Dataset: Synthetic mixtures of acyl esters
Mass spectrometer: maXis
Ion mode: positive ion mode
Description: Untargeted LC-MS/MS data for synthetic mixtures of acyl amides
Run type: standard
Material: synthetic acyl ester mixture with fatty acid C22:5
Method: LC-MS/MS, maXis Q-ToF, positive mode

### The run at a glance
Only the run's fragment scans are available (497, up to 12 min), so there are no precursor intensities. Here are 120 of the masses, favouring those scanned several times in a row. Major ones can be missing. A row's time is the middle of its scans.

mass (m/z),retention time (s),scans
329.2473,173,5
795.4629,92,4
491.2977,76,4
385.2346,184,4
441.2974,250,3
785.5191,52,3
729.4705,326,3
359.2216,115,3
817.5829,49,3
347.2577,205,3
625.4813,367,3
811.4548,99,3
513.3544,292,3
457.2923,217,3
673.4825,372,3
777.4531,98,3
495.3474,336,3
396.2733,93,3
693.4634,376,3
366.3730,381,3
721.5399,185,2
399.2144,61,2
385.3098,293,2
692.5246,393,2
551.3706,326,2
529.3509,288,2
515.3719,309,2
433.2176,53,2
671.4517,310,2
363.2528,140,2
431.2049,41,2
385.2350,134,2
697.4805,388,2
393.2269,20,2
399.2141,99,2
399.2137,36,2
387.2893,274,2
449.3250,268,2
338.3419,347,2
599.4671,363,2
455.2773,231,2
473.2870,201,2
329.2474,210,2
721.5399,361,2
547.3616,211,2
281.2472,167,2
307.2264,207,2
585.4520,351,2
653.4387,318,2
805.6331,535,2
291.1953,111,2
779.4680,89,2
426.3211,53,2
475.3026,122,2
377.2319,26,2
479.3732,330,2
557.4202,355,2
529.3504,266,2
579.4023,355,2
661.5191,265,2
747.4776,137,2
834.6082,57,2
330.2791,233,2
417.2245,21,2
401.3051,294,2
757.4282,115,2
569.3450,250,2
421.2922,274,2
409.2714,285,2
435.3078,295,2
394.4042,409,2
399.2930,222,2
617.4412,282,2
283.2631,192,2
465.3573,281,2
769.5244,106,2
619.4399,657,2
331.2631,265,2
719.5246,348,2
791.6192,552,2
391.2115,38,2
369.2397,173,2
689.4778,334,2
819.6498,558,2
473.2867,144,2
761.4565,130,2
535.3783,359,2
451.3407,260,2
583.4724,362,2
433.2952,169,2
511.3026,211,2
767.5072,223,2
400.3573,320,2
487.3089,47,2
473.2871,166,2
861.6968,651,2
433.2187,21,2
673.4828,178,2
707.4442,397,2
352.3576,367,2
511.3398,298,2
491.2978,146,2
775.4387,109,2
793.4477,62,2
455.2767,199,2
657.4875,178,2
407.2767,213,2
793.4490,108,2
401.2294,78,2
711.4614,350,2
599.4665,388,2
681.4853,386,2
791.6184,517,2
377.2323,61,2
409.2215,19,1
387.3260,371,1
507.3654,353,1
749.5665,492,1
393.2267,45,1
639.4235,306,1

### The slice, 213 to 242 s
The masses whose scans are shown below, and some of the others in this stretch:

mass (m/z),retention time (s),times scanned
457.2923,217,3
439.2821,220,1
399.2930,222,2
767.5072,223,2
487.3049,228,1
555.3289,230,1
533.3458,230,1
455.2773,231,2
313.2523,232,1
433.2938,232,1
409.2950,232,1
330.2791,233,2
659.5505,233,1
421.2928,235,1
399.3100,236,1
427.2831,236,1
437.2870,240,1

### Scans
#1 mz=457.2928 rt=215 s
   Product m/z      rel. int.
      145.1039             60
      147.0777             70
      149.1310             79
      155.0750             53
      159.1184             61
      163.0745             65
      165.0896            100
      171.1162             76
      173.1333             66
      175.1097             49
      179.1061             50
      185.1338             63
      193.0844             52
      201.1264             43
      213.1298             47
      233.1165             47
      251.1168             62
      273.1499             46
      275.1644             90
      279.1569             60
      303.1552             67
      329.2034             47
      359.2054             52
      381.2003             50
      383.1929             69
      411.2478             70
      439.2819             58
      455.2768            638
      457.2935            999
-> Neutral losses: C2H6O to 411.2478.

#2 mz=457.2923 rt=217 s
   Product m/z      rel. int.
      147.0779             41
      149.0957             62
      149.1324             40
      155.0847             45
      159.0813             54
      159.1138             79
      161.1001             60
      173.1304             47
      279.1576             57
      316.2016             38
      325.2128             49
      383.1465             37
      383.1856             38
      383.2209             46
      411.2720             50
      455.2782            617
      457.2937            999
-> Low-mass fragments fit 155.0847 C12H11+, 149.1324 C11H17+, 149.0957 C10H13O+.

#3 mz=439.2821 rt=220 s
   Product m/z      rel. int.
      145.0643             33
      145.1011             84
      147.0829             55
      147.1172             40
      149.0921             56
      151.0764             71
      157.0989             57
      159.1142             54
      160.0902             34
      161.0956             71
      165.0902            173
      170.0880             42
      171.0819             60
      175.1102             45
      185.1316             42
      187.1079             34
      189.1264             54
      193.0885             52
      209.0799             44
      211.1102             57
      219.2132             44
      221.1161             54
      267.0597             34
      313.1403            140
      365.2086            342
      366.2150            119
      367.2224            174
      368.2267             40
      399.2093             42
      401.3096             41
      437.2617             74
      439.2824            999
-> Tentative composition C26H40NaO4+.
Peaks:
145.0643: C10H9O+
161.0956: C11H13O+
165.0902: C10H13O2+
175.1102: C12H15O+
187.1079: C11H16NaO+
189.1264: C13H17O+
209.0799: C11H13O4+
211.1102: C15H15O+
221.1161: C13H17O3+
313.1403: C17H22NaO4+
365.2086: C22H30NaO3+ (C4H10O lost)
366.2150: C22H31NaO3+•
367.2224: C22H32NaO3+ (C4H8O lost)
439.2824: precursor
Chance of each structure for C26H40O4 [M+Na]+:
Methandriol dipropionate, CCC(=O)OC1CCC2(C)C(=CCC3C2CCC2(C)C3CCC2(C)OC(=O)CC)C1 (0.16)
something else (0.84)

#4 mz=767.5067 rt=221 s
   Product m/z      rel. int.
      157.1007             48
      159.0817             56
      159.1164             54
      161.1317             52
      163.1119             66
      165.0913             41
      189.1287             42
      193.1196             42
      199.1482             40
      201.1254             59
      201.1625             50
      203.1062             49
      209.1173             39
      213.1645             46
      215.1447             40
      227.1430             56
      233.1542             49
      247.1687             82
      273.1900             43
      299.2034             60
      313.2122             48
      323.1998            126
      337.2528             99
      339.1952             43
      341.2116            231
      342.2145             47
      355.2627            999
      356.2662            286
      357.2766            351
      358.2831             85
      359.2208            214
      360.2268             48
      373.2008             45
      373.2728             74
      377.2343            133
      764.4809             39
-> No confident match or formula.

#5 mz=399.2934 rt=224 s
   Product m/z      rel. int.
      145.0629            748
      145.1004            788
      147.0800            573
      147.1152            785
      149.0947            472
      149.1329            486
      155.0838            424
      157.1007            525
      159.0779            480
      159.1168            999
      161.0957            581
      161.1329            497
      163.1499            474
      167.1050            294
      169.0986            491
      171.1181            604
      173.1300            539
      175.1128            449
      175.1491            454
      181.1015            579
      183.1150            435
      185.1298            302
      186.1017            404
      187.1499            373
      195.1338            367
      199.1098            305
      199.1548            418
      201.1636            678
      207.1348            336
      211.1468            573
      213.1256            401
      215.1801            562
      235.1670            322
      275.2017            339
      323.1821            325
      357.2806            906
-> Neutral losses: C2H2O to 357.2806. Candidate ion formulas, none certain: C23H43O3S+ 0.08.

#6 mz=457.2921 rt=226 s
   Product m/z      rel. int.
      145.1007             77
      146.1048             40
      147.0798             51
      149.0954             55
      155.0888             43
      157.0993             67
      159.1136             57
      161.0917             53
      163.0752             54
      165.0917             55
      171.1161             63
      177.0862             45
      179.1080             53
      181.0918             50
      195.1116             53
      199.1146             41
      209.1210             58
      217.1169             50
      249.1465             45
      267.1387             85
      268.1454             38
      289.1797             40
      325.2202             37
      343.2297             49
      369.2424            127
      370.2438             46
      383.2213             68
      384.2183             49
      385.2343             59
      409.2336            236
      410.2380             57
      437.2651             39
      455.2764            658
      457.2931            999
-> Tentative composition C26H42NaO5+.

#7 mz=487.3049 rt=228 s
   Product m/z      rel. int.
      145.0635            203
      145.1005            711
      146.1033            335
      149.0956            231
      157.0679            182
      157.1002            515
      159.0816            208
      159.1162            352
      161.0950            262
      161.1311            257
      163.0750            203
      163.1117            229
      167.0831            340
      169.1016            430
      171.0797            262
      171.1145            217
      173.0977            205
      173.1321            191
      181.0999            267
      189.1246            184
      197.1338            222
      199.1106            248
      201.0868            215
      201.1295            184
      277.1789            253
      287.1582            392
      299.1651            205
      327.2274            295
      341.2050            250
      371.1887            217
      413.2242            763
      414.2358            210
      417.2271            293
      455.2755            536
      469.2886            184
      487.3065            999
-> Tentative composition C29H43O6+.

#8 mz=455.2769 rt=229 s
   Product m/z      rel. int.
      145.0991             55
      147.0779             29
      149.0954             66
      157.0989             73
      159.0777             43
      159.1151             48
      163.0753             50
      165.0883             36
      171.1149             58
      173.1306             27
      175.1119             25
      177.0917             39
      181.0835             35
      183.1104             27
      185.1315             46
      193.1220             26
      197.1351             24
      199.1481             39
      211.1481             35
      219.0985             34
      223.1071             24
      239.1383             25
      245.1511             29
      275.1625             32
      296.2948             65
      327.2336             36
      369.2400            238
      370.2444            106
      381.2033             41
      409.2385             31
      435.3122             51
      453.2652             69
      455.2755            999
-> Tentative composition C26H40NaO5+.
Peaks:
147.0779: C8H12NaO+
149.0954: C10H13O+
159.0777: C9H12NaO+
163.0753: C10H11O2+
165.0883: C8H14NaO2+
175.1119: C12H15O+
181.0835: C8H14NaO3+
193.1220: C12H17O2+
199.1481: C15H19+
211.1481: C16H19+
219.0985: C11H16NaO3+
245.1511: C14H22NaO2+
275.1625: C17H23O3+
381.2033: C22H30NaO4+ (C4H10O lost)
455.2755: precursor

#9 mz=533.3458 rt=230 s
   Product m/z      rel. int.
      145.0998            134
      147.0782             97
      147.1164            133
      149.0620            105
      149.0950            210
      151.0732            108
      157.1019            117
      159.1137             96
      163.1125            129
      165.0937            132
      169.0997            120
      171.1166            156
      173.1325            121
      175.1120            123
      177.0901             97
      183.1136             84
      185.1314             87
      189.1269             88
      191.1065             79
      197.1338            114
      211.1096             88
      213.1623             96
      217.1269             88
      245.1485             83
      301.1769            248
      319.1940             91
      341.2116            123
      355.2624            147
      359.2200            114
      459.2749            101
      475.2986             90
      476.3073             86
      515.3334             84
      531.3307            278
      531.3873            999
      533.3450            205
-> Unknown.

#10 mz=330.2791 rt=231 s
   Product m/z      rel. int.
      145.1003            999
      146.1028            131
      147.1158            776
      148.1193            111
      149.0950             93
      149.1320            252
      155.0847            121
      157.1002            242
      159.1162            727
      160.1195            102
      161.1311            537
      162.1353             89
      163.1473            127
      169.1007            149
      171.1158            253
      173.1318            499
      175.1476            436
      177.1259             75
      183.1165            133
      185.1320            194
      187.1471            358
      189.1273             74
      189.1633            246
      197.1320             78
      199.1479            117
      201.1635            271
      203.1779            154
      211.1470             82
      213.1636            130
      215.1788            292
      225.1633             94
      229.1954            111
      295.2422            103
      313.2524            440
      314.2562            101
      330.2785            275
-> Composition C22H36NO+; not identified further.
Peaks:
149.0950: C10H13O+
149.1320: C11H17+
155.0847: C12H11+
163.1473: C12H19+
175.1476: C13H19+
177.1259: C12H17O+
187.1471: C14H19+
189.1273: C13H17O+
189.1633: C14H21+
199.1479: C15H19+
201.1635: C15H21+
203.1779: C15H23+
213.1636: C16H21+
215.1788: C16H23+
295.2422: C22H31+ (H2O + NH3 lost)
313.2524: C22H33O+ (NH3 lost)
330.2785: precursor

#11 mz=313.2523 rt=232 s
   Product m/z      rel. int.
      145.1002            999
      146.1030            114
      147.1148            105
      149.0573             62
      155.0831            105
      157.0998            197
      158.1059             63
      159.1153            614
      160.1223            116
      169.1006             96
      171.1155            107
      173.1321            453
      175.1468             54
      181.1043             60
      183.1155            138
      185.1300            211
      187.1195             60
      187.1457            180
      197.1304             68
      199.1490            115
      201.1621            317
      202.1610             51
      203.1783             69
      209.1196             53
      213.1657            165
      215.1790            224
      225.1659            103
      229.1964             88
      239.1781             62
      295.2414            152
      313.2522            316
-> Likely formula C22H32O ([M+H]+, ion C22H33O+).
Peaks:
175.1468: C13H19+
183.1155: C14H15+
201.1621: C15H21+
203.1783: C15H23+
215.1790: C16H23+ (C6H10O lost)
239.1781: C18H23+ (C4H10O lost)
295.2414: C22H31+ (H2O lost)
313.2522: precursor
Chance of each structure for C22H32O [M+H]+:
CC(=O)C1CCC2C3=CC=C4CC(C)CCC4(C)C3CCC12C (0.16)
CCc1c(C)ccc2c1CCC1C2CCC2CC(O)CCC21C (0.14)
C=C(C)C1CCC2C3=CC=C4CC(O)CCC4(C)C3CCC12C (0.13)
something else (0.57)

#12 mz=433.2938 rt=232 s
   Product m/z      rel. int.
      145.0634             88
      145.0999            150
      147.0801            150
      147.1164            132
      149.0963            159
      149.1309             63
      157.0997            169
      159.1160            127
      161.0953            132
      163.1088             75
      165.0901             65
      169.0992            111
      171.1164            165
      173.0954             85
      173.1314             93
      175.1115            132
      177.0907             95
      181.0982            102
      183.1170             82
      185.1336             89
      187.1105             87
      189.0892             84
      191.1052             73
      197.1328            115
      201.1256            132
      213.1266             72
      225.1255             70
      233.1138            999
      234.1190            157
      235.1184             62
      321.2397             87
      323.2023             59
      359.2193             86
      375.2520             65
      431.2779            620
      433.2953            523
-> Tentative composition C26H41O5+.

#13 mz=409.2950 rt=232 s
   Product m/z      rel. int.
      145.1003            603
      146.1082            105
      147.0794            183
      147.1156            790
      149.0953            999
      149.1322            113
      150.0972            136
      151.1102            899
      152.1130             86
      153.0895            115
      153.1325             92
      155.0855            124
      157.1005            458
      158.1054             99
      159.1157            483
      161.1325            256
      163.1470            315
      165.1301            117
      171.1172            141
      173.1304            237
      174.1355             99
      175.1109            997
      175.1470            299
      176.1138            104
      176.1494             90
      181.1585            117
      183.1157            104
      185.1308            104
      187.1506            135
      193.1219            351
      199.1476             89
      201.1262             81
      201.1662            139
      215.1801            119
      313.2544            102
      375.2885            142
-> Likely formula C24H40O5 ([M+H]+, ion C24H41O5+).
Peaks:
146.1082: C11H14+•
147.0794: C10H11O+
149.0953: C10H13O+
149.1322: C11H17+
151.1102: C10H15O+
153.0895: C9H13O2+
155.0855: C12H11+
163.1470: C12H19+
175.1109: C12H15O+
175.1470: C13H19+
181.1585: C12H21O+
183.1157: C14H15+
193.1219: C12H17O2+
199.1476: C15H19+
201.1262: C14H17O+
Chance of each structure for C24H40O5 [M+H]+:
Muricholic acid, CC(CCC(=O)O)C1CCC2C3C(O)C(O)C4CC(O)CCC4(C)C3CCC12C (0.17)
something else (0.83)

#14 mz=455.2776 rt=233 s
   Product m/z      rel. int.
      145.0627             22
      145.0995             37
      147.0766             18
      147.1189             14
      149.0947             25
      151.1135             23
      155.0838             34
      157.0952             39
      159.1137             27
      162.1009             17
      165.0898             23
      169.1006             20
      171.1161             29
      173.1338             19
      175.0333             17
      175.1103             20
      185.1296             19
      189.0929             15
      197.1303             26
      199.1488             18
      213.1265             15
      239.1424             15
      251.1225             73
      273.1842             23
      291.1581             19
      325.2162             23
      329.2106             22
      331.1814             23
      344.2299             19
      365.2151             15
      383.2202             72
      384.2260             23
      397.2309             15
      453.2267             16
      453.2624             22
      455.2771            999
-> Unassigned.

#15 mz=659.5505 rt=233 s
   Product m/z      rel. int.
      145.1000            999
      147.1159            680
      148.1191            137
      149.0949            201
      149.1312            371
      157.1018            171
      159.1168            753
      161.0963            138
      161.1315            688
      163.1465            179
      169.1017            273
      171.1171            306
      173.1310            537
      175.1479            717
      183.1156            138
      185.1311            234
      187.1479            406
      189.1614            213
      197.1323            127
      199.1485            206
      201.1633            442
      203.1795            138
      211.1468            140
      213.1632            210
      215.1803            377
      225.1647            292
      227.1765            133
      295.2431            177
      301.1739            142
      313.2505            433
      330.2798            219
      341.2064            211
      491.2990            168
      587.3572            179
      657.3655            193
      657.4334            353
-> A weak lead: FA 22:5 amide, C22H35NO, [2M+H]+. This ion alone may not settle the call.
Peaks:
149.0949: C10H13O+
149.1312: C11H17+
161.0963: C11H13O+
163.1465: C12H19+
175.1479: C13H19+
183.1156: C14H15+
187.1479: C14H19+
197.1323: C15H17+
201.1633: C15H21+
203.1795: C15H23+
211.1468: C16H19+
213.1632: C16H21+
313.2505: C22H33O+

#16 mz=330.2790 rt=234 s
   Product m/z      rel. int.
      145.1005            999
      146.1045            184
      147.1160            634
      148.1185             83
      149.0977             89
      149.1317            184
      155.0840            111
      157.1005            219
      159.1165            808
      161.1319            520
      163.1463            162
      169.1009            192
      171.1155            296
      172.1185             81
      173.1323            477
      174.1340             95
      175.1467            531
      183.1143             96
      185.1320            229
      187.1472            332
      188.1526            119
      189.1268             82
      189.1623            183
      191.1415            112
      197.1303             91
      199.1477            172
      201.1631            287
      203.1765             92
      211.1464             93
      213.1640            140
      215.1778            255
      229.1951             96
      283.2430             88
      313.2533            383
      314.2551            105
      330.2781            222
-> Appears at about the same time as scan 15, and the two masses fit one molecule, C22H35NO, as [2M+H]+ there and [M+H]+ here. The ion is then C22H36NO+.
Peaks:
149.1317: C11H17+
155.0840: C12H11+
175.1467: C13H19+
187.1472: C14H19+
189.1268: C13H17O+
189.1623: C14H21+
191.1415: C13H19O+
199.1477: C15H19+
201.1631: C15H21+
213.1640: C16H21+
215.1778: C16H23+
229.1951: C17H25+
330.2781: precursor

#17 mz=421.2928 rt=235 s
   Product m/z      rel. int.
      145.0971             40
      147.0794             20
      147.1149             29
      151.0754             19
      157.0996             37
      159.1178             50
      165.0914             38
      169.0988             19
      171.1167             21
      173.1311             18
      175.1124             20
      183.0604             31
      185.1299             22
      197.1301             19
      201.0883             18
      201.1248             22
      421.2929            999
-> Tentative composition C23H42NaO5+. This ion alone may not settle the call.
Peaks:
147.0794: C10H11O+
151.0754: C9H11O2+
165.0914: C10H13O2+
201.1248: C12H18NaO+
421.2929: precursor

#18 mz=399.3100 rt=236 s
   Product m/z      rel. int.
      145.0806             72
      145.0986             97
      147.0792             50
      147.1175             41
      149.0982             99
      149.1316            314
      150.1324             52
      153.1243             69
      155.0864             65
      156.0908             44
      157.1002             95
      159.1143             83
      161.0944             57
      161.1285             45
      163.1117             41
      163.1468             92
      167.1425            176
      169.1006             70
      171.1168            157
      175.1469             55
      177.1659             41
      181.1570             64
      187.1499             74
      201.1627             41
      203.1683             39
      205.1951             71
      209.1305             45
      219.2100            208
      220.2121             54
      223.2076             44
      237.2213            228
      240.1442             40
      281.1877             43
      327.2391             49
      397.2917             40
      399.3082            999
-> Composition C23H43O5+; not identified further.
Peaks:
147.0792: C10H11O+
149.1316: C11H17+
163.1117: C11H15O+
163.1468: C12H19+
167.1425: C11H19O+
175.1469: C13H19+
201.1627: C15H21+
205.1951: C15H25+
219.2100: C16H27+
237.2213: C16H29O+
399.3082: precursor

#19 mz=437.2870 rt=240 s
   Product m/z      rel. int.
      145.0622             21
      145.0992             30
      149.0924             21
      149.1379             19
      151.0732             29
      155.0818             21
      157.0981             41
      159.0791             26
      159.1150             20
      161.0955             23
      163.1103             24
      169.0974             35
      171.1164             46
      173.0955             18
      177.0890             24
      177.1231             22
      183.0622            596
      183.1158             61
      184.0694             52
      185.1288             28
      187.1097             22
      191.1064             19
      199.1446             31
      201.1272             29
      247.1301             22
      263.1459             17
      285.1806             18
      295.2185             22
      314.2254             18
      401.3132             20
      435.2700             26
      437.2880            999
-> Candidate ion formulas, none certain: C23H42NaO6+ 0.09.

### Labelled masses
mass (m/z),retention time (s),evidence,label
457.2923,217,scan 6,tentatively C26H42NaO5+
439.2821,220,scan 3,tentatively C26H40NaO4+
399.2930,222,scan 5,unassigned
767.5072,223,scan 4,unassigned
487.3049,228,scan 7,tentatively C29H43O6+
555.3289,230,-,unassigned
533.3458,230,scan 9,unassigned
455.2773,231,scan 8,tentatively C26H40NaO5+
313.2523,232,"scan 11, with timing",probably [M+H-NH3]+ of the molecule that gives 659.5505 (tentatively FA 22:5 amide)
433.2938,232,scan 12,tentatively C26H41O5+
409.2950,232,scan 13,probably C24H40O5 [M+H]+
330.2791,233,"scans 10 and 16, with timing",probably [M+H]+ of the molecule that gives 659.5505 (tentatively FA 22:5 amide)
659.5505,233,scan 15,"tentatively FA 22:5 amide, C22H35NO [2M+H]+"
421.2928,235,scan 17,tentatively C23H42NaO5+
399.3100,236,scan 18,C23H43O5+
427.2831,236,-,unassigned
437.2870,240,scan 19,unassigned

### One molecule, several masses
- At 233 s, 3 masses probably come from one molecule, tentatively FA 22:5 amide (C22H35NO): 659.5505 [2M+H]+, 330.2791 [M+H]+ and 313.2523 [M+H-NH3]+.